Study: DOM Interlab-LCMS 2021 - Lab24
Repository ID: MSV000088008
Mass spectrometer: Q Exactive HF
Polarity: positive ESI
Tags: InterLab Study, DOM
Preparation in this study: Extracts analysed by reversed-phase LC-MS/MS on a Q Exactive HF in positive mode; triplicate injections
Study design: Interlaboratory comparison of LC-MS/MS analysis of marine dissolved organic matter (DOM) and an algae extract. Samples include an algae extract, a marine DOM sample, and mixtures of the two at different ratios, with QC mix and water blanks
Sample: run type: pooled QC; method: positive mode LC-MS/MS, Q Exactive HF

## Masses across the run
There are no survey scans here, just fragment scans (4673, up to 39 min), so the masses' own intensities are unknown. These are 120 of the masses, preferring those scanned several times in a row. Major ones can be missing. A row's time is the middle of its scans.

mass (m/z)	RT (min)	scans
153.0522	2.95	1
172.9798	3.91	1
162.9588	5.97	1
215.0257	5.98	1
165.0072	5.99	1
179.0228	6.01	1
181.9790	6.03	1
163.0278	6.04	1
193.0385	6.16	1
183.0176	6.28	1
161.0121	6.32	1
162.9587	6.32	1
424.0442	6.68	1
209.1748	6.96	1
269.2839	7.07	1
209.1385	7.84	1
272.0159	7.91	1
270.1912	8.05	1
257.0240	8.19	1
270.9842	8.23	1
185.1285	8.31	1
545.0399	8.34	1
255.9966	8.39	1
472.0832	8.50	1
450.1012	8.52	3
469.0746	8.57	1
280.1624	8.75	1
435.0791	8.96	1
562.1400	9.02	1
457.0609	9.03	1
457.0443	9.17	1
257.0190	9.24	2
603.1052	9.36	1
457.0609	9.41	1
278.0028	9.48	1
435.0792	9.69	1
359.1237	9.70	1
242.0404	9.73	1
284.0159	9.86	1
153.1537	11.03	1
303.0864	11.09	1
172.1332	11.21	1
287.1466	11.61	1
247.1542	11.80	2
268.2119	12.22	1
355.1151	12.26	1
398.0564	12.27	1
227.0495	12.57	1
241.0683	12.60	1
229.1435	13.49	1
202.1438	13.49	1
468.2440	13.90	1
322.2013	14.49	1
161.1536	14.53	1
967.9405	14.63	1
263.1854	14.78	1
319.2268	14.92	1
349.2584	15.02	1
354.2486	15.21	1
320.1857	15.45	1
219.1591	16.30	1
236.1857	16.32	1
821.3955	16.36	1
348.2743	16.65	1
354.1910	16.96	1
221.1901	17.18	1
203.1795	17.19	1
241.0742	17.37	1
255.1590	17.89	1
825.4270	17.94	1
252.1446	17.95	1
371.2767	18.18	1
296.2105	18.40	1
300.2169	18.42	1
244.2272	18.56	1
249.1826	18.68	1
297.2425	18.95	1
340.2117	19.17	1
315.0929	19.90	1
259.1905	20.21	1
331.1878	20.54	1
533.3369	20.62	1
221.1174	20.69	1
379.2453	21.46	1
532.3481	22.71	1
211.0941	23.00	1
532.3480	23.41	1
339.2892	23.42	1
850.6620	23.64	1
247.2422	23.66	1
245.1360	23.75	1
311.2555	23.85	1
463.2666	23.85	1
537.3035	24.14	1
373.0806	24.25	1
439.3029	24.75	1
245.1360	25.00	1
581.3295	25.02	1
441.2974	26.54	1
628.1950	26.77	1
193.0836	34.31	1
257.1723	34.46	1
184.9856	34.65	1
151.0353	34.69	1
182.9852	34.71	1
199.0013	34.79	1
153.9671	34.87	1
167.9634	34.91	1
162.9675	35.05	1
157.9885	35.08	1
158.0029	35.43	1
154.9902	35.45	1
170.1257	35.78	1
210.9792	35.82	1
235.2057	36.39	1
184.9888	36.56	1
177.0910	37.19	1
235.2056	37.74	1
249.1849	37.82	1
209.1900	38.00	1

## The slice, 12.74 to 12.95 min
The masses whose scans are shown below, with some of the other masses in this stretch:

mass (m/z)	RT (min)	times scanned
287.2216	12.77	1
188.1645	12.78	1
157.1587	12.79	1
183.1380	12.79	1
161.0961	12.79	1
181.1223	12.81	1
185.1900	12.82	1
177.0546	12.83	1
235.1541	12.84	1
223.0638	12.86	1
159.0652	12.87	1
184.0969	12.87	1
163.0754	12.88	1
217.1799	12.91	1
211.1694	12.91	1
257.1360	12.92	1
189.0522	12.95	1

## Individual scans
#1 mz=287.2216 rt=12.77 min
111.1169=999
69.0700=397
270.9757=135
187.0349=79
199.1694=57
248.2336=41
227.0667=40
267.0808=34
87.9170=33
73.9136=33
[M+H]+ of C16H30O4; probably 2,2,4-Trimethyl-1,3-pentadienol diisobutyrate, CC(C)C(=O)OCC(C)(C)C(OC(=O)C(C)C)C(C)C or a near isomer. Class: Carboxylic acids and derivatives.
Fragment ions:
  69.0700 C5H9+
  111.1169 C8H15+
  199.1694 C12H23O2+ (loss of C4H8O2)
Candidates for C16H30O4 [M+H]+, with the chance of each:
  2,2,4-Trimethyl-1,3-pentadienol diisobutyrate, CC(C)C(=O)OCC(C)(C)C(OC(=O)C(C)C)C(C)C 0.45
  something else 0.55

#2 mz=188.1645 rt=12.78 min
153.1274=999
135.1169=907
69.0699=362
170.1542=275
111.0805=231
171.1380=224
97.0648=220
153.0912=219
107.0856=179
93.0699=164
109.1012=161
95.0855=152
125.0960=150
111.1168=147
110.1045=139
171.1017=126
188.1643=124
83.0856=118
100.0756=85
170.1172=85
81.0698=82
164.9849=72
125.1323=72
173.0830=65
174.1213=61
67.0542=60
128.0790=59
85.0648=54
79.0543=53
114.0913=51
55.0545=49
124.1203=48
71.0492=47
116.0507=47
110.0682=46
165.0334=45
Ion formula C10H22NO2+; adduct and structure open.
Fragment ions:
  55.0545 C4H7+
  67.0542 C5H7+
  69.0699 C5H9+
  71.0492 C4H7O+
  79.0543 C6H7+
  81.0698 C6H9+
  83.0856 C6H11+
  85.0648 C5H9O+
  93.0699 C7H9+
  95.0855 C7H11+
  97.0648 C6H9O+
  100.0756 C5H10NO+ (loss of C5H12O)
  107.0856 C8H11+
  109.1012 C8H13+
  111.0805 C7H11O+
  111.1168 C8H15+ (loss of C2H7NO2)
  114.0913 C6H12NO+ (loss of C4H10O)
  125.0960 C8H13O+
  125.1323 C9H17+ (loss of CH5NO2)
  135.1169 C10H15+ (loss of 2 H2O + NH3)
  153.1274 C10H17O+ (loss of H2O + NH3)
  170.1542 C10H20NO+ (loss of H2O)
  171.1380 C10H19O2+ (loss of NH3)
  188.1643 precursor

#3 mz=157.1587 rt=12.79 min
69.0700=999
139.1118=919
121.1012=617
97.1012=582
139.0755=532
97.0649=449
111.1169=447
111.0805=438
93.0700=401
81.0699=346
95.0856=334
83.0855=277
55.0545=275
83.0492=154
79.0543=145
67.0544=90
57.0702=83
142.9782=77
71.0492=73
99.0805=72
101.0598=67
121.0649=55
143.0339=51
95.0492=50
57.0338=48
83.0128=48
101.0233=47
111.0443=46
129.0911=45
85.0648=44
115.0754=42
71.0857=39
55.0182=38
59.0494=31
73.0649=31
C10H21O+; most likely C10H20O as [M+H]+. No structure assigned.

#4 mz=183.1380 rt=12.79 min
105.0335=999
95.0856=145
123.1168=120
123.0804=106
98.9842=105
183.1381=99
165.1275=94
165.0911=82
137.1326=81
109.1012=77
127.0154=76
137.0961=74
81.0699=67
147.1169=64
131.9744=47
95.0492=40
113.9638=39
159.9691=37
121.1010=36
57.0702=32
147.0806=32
C11H19O2+; most likely C11H18O2 as [M+H]+. No structure assigned. Much of the strong signal is not assigned to this ion.

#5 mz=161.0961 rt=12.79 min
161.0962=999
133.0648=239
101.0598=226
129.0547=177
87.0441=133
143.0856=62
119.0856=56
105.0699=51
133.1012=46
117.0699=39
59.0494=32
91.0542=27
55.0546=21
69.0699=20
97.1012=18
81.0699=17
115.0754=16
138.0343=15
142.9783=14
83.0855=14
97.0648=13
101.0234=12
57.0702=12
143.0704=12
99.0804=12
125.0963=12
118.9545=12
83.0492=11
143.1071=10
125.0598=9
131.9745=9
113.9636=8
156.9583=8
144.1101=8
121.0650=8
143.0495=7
Ion formula C11H13O+; adduct and structure open.
Fragment ions:
  55.0546 C4H7+
  57.0702 C4H9+
  59.0494 C3H7O+
  69.0699 C5H9+ (loss of C6H4O)
  81.0699 C6H9+ (loss of C5H4O)
  83.0492 C5H7O+ (loss of C6H6)
  91.0542 C7H7+ (loss of C4H6O)
  97.0648 C6H9O+ (loss of C5H4)
  105.0699 C8H9+ (loss of C3H4O)
  117.0699 C9H9+ (loss of C2H4O)
  119.0856 C9H11+ (loss of C2H2O)
  133.0648 C9H9O+ (loss of C2H4)
  133.1012 C10H13+ (loss of CO)
  143.0856 C11H11+ (loss of H2O)
  161.0962 precursor

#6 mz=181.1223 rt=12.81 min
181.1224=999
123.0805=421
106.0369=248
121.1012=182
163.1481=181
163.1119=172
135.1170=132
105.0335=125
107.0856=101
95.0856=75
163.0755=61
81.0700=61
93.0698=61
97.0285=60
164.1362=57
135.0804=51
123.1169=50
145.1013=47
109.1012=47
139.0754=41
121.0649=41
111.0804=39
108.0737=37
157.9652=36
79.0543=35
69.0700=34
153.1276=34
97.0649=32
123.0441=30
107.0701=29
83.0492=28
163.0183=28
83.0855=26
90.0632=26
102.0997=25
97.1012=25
C11H17O2+; most likely C11H16O2 as [M+H]+. No structure assigned.
Fragment ions:
  69.0700 C5H9+
  79.0543 C6H7+
  81.0700 C6H9+
  83.0492 C5H7O+ (loss of C6H10O)
  83.0855 C6H11+ (loss of C5H6O2)
  93.0698 C7H9+ (loss of C4H8O2)
  95.0856 C7H11+ (loss of C4H6O2)
  97.0285 C5H5O2+ (loss of C6H12)
  97.0649 C6H9O+ (loss of C5H8O)
  97.1012 C7H13+ (loss of C4H4O2)
  107.0856 C8H11+ (loss of C3H6O2)
  109.1012 C8H13+ (loss of C3H4O2)
  111.0804 C7H11O+ (loss of C4H6O)
  121.0649 C8H9O+ (loss of C3H8O)
  121.1012 C9H13+ (loss of C2H4O2)
  123.0441 C7H7O2+ (loss of C4H10)
  123.0805 C8H11O+ (loss of C3H6O)
  123.1169 C9H15+ (loss of C2H2O2)
  135.0804 C9H11O+ (loss of C2H6O)
  135.1170 C10H15+ (loss of CH2O2)
  139.0754 C8H11O2+ (loss of C3H6)
  145.1013 C11H13+ (loss of 2 H2O)
  153.1276 C10H17O+ (loss of CO)
  163.1119 C11H15O+ (loss of H2O)
  181.1224 precursor

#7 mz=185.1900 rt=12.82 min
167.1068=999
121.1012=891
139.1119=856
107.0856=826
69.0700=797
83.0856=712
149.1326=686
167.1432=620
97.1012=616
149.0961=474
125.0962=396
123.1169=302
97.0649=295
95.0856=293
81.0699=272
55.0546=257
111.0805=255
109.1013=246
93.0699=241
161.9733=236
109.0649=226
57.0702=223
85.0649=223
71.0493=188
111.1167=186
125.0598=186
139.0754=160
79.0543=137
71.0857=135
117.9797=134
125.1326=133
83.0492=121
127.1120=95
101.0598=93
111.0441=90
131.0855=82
C12H25O+; most likely C12H24O as [M+H]+. No structure assigned.

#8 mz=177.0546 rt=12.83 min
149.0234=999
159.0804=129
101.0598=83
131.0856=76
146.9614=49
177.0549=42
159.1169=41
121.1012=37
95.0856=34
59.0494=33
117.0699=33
Tentatively Monoethyl phthalate, CCOC(=O)c1ccccc1C(=O)O or a related isomer (C10H10O4, [M+H-H2O]+).
Fragment ions:
  149.0234 C8H5O3+ (loss of C2H4)
  177.0549 precursor
Candidates for C10H10O4 [M+H-H2O]+, with the chance of each:
  Monoethyl phthalate, CCOC(=O)c1ccccc1C(=O)O 0.27
  something else 0.73

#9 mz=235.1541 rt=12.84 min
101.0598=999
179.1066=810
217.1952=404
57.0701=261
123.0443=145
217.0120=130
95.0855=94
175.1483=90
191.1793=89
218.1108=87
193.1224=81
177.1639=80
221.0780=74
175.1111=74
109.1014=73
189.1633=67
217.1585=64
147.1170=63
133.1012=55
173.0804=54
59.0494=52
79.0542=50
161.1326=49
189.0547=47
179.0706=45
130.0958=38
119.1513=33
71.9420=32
Tentative composition C11H23O5+.
Fragment ions:
  57.0701 C4H9+
  59.0494 C3H7O+
  79.0542 C6H7+
  95.0855 C7H11+
  101.0598 C5H9O2+
  109.1014 C8H13+
  123.0443 C7H7O2+
  133.1012 C10H13+
  173.0804 C8H13O4+

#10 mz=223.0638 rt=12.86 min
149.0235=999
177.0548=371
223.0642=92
Probably not a sample metabolite as such: calcium adduct ion, CaC10H15O3+.

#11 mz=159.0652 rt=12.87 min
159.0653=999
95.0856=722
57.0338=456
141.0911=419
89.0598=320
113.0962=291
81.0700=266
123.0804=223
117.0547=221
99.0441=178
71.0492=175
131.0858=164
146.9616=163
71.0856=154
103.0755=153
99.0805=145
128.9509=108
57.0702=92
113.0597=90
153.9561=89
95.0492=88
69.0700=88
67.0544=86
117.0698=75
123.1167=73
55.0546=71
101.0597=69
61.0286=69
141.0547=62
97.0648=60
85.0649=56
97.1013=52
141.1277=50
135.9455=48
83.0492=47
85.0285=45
C7H11O4+; most likely C7H10O4 as [M+H]+. No structure assigned.
Fragment ions:
  55.0546 C4H7+
  57.0338 C3H5O+
  57.0702 C4H9+
  61.0286 C2H5O2+ (loss of C5H6O2)
  67.0544 C5H7+ (loss of C2H4O4)
  69.0700 C5H9+ (loss of C2H2O4)
  71.0492 C4H7O+ (loss of C3H4O3)
  71.0856 C5H11+ (loss of C2O4)
  81.0700 C6H9+ (loss of CH2O4)
  83.0492 C5H7O+ (loss of C2H4O3)
  85.0285 C4H5O2+ (loss of C3H6O2)
  85.0649 C5H9O+ (loss of C2H2O3)
  89.0598 C4H9O2+ (loss of C3H2O2)
  95.0492 C6H7O+ (loss of CH2O2 + H2O)
  97.0648 C6H9O+ (loss of CH2O3)
  99.0441 C5H7O2+ (loss of C2H4O2)
  101.0597 C5H9O2+ (loss of C2H2O2)
  103.0755 C5H11O2+ (loss of C2O2)
  113.0597 C6H9O2+ (loss of CH2O2)
  117.0547 C5H9O3+ (loss of C2H2O)
  141.0547 C7H9O3+ (loss of H2O)
  159.0653 precursor

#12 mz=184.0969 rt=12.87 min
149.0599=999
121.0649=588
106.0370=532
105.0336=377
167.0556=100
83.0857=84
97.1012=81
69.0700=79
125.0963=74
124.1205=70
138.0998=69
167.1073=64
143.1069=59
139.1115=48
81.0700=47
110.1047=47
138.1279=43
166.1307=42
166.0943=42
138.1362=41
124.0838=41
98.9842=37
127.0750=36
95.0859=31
C9H14NO3+; most likely C9H10O3 as [M+NH4]+. No structure assigned.
Fragment ions:
  69.0700 C5H9+
  81.0700 C6H9+
  83.0857 C6H11+
  97.1012 C7H13+ (loss of C2HNO3)
  105.0336 C7H5O+
  121.0649 C8H9O+ (loss of CH5NO2)
  125.0963 C8H13O+ (loss of CHNO2)
  149.0599 C9H9O2+ (loss of H2O + NH3)

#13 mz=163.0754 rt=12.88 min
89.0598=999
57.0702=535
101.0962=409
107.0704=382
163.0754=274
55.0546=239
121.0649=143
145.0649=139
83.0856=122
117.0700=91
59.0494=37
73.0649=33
Ion formula C10H11O2+; adduct and structure open.

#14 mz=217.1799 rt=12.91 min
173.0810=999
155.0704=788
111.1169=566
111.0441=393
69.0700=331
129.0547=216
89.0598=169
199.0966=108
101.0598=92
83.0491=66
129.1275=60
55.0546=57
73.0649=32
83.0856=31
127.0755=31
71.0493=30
C12H25O3+; most likely C12H24O3 as [M+H]+. No structure assigned.

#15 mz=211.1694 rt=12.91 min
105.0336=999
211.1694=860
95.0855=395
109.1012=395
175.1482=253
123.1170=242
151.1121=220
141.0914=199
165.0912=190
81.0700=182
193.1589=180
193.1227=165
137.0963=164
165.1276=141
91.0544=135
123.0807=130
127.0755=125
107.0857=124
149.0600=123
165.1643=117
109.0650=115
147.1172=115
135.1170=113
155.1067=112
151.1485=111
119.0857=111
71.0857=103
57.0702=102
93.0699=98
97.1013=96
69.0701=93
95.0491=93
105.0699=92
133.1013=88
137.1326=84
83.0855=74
C13H23O2+; most likely C13H22O2 as [M+H]+. No structure assigned.
Fragment ions:
  57.0702 C4H9+
  69.0701 C5H9+
  71.0857 C5H11+
  81.0700 C6H9+
  83.0855 C6H11+
  91.0544 C7H7+
  93.0699 C7H9+
  95.0491 C6H7O+
  95.0855 C7H11+
  97.1013 C7H13+
  105.0699 C8H9+
  107.0857 C8H11+
  109.0650 C7H9O+
  109.1012 C8H13+
  123.0807 C8H11O+ (loss of C5H12O)
  123.1170 C9H15+ (loss of C4H8O2)
  127.0755 C7H11O2+ (loss of C6H12)
  133.1013 C10H13+
  135.1170 C10H15+ (loss of C3H8O2)
  137.0963 C9H13O+ (loss of C4H10O)
  137.1326 C10H17+ (loss of C3H6O2)
  141.0914 C8H13O2+ (loss of C5H10)
  147.1172 C11H15+
  151.1121 C10H15O+ (loss of C3H8O)
  151.1485 C11H19+ (loss of C2H4O2)
  155.1067 C9H15O2+ (loss of C4H8)
  165.1276 C11H17O+ (loss of C2H6O)
  165.1643 C12H21+ (loss of CH2O2)
  175.1482 C13H19+ (loss of 2 H2O)
  193.1589 C13H21O+ (loss of H2O)
  211.1694 precursor

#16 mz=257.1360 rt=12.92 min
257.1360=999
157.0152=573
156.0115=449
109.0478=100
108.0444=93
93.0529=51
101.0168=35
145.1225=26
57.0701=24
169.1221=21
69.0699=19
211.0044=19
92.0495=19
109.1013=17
Tentative composition C11H22NaO5+. Another ion of the same compound would help confirm this.

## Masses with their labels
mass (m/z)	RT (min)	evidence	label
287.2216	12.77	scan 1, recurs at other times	likely 2,2,4-Trimethyl-1,3-pentadienol diisobutyrate or an isomer, C16H30O4 [M+H]+, usually a lab contaminant (perhaps background, or a peak's tail)
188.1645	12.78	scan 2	C10H22NO2+
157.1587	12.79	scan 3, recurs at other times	probably C10H20O [M+H]+ (perhaps background, or a peak's tail)
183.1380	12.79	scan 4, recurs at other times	probably C11H18O2 [M+H]+ (the spectrum may be mixed) (perhaps background, or a peak's tail)
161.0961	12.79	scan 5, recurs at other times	C11H13O+ (perhaps background, or a peak's tail)
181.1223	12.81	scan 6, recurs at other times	probably C11H16O2 [M+H]+ (perhaps background, or a peak's tail)
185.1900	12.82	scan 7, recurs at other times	probably C12H24O [M+H]+ (perhaps background, or a peak's tail)
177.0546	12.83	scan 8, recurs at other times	tentatively Monoethyl phthalate or an isomer, C10H10O4 [M+H-H2O]+, usually a lab contaminant (perhaps background, or a peak's tail)
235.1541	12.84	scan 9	tentatively C11H23O5+
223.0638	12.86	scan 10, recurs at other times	probably a calcium adduct ion (perhaps background, or a peak's tail)
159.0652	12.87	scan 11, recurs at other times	probably C7H10O4 [M+H]+ (perhaps background, or a peak's tail)
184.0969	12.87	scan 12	probably C9H10O3 [M+NH4]+
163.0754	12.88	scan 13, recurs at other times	probably C10H11O2+ (perhaps background, or a peak's tail)
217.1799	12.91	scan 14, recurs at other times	probably C12H24O3 [M+H]+ (perhaps background, or a peak's tail)
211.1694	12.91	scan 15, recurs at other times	probably C13H22O2 [M+H]+ (perhaps background, or a peak's tail)
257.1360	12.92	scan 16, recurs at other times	tentatively C11H22NaO5+ (perhaps background, or a peak's tail)
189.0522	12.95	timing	probably [M+Na]+ of the molecule that gives 184.0969 (C9H10O3)

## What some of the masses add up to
- At 12.87 min, 2 masses probably come from one molecule, C9H10O3: 184.0969 [M+NH4]+ and 189.0522 [M+Na]+.